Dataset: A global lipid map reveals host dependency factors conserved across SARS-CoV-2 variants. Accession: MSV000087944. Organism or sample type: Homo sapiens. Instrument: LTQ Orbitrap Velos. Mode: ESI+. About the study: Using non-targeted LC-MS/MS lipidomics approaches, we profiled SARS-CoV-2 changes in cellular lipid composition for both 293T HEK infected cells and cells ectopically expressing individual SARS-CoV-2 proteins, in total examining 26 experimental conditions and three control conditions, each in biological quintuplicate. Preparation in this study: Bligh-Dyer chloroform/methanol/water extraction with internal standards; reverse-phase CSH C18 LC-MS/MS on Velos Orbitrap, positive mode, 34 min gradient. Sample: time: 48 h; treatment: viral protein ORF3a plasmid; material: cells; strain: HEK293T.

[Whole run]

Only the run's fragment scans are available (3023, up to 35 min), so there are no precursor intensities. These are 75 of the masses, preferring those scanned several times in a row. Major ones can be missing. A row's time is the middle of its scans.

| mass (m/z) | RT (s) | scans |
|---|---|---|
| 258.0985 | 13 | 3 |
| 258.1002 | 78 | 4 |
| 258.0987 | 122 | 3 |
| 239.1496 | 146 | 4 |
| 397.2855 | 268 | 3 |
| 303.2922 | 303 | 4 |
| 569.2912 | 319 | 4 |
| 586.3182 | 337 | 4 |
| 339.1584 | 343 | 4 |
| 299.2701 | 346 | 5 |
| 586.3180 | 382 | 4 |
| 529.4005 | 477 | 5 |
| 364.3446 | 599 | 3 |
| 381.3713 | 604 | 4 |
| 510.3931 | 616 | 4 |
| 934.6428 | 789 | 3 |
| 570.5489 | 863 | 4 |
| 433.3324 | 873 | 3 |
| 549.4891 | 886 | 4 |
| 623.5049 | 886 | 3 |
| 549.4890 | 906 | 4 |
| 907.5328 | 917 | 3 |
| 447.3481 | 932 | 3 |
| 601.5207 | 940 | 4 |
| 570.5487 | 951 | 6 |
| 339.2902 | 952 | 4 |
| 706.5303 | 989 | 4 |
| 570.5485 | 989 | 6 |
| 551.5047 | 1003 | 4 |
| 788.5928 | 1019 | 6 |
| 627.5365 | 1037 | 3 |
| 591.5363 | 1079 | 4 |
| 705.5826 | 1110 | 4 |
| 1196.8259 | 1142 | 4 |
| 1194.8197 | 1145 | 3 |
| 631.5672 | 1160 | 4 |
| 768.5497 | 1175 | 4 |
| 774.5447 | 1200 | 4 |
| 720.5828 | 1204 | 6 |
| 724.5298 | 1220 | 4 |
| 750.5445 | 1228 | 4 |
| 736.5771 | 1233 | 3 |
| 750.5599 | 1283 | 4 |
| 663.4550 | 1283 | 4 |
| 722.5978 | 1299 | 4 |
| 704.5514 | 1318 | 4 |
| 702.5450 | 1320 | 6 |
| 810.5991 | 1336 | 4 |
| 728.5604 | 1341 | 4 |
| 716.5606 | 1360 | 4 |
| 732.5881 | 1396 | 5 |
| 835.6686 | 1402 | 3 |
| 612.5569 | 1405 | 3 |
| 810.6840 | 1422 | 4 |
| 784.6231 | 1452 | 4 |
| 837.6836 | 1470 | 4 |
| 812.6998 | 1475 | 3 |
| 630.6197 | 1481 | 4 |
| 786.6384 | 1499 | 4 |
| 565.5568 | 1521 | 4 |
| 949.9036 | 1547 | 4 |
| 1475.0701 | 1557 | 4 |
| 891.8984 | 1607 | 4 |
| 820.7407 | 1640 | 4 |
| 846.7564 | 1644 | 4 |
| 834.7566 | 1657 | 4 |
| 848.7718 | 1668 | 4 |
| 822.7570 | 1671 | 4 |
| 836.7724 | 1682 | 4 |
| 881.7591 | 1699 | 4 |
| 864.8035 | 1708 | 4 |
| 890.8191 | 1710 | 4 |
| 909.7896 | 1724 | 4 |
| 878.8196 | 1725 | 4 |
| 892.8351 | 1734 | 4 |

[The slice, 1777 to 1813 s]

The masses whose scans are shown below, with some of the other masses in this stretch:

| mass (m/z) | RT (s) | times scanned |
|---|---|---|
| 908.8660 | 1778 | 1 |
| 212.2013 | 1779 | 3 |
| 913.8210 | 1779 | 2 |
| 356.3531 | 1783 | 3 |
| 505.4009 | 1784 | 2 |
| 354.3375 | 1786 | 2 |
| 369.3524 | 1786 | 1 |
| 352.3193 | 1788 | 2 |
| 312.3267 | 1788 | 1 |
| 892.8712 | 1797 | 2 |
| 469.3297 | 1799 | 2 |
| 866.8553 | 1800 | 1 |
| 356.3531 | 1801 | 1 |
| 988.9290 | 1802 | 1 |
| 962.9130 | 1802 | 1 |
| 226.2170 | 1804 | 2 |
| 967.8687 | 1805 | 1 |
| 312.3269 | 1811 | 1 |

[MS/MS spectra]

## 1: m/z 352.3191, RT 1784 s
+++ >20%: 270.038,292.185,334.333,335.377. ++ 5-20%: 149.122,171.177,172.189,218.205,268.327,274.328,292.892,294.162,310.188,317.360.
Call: Best ion formula, uncertain: C20H43NNaO2+. Another ion of the same compound would help confirm this. Much of the strong signal is not assigned to this ion.

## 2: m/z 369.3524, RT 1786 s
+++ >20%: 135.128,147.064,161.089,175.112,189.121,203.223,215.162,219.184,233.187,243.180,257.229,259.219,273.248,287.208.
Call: Composition C27H45+; not identified further. A better scan would help confirm this. Much of the strong signal is not assigned to this ion.

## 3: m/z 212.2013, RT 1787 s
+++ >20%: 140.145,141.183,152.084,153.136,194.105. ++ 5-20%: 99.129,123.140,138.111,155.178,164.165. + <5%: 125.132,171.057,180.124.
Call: Best ion formula, uncertain: C13H26NO+. Much of the strong signal is not assigned to this ion.

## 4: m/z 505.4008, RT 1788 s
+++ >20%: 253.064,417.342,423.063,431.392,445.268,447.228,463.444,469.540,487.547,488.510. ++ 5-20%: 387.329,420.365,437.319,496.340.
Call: Best ion formula, uncertain: C30H53N2O4+. A better scan would help confirm this. Much of the strong signal is not assigned to this ion.

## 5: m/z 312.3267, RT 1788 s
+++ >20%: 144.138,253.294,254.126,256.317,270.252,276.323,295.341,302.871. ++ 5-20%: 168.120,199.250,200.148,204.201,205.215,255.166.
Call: Composition C20H42NO+; not identified further. A better scan would help confirm this. Much of the strong signal is not assigned to this ion.

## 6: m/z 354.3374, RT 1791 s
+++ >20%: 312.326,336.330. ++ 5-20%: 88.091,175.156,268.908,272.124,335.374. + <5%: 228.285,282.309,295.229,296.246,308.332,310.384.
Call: Best ion formula, uncertain: C22H44NO2+.

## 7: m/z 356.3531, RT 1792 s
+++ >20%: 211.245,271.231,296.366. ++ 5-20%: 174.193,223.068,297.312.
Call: Composition C22H46NO2+; not identified further.

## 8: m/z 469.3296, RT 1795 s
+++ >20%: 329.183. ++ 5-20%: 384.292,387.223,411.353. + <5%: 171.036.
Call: Best ion formula, uncertain: C28H46NaO4+. A better scan would help confirm this. Much of the strong signal is not assigned to this ion.

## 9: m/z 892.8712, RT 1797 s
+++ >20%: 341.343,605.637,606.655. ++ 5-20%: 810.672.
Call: Best ion formula, uncertain: C57H114NO5+. A better scan would help confirm this.
Peak assignments: m/z 341.343 C22H45O2+; m/z 606.655 C41H84NO+

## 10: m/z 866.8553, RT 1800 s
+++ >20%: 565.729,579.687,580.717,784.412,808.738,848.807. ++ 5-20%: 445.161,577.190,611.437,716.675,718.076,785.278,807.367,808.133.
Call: Best ion formula, uncertain: C55H112NO5+. A better scan would help confirm this.

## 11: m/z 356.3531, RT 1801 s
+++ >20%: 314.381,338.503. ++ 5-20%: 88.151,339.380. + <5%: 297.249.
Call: Composition C22H46NO2+; not identified further. Much of the strong signal is not assigned to this ion.

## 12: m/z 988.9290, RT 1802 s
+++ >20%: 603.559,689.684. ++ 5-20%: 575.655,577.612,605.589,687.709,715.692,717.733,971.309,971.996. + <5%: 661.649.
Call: Best ion formula, uncertain: C63H122NO6+.
Peak assignments: m/z 603.559 C36H75O6+; m/z 605.589 C40H77O3+; m/z 689.684 C46H89O3+

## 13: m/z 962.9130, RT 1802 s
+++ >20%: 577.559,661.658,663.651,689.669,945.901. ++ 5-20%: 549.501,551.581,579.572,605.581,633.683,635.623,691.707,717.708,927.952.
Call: Best ion formula, uncertain: C61H120NO6+. A better scan would help confirm this.
Peak assignments: m/z 577.559 C38H73O3+; m/z 579.572 C38H75O3+

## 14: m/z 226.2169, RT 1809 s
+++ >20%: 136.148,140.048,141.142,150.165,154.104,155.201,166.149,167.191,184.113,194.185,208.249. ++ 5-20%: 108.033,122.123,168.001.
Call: Best ion formula, uncertain: C14H28NO+. A better scan would help confirm this. Much of the strong signal is not assigned to this ion.

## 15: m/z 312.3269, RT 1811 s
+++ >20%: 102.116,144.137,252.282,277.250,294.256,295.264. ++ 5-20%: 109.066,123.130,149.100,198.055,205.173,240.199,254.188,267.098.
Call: Best ion formula, uncertain: C20H42NO+. Much of the strong signal is not assigned to this ion.

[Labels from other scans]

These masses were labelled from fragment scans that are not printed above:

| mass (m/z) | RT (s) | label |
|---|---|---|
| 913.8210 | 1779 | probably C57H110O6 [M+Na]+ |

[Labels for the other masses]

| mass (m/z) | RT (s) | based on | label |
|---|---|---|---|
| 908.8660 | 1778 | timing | probably [M+NH4]+ of the molecule that gives 913.8210 (C57H110O6) |
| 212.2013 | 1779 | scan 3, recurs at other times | tentatively C13H26NO+ (the spectrum may be mixed) (perhaps background, or a peak's tail) |
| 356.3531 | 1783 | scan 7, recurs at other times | probably C22H46NO2+ (perhaps background, or a peak's tail) |
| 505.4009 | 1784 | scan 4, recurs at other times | tentatively C30H53N2O4+ (the spectrum may be mixed) (perhaps background, or a peak's tail) |
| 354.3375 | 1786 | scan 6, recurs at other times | tentatively C22H44NO2+ (perhaps background, or a peak's tail) |
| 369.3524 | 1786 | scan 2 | probably C27H45+ (the spectrum may be mixed) |
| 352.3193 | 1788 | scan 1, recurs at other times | tentatively C20H43NNaO2+ (the spectrum may be mixed) (perhaps background, or a peak's tail) |
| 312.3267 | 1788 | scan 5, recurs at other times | probably C20H42NO+ (the spectrum may be mixed) (perhaps background, or a peak's tail) |
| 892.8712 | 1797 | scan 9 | tentatively C57H114NO5+ |
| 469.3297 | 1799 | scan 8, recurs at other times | tentatively C28H46NaO4+ (the spectrum may be mixed) (perhaps background, or a peak's tail) |
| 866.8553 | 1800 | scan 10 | tentatively C55H112NO5+ |
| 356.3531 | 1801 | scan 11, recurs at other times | probably C22H46NO2+ (the spectrum may be mixed) (perhaps background, or a peak's tail) |
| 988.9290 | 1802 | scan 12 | tentatively C63H122NO6+ |
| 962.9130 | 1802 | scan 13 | tentatively C61H120NO6+ |
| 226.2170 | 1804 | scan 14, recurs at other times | tentatively C14H28NO+ (the spectrum may be mixed) (perhaps background, or a peak's tail) |
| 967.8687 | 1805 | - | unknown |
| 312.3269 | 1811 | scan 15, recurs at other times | tentatively C20H42NO+ (the spectrum may be mixed) (perhaps background, or a peak's tail) |

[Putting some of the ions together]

- At 1779 s, 2 masses probably come from one molecule, C57H110O6: 913.8210 [M+Na]+ and 908.8660 [M+NH4]+.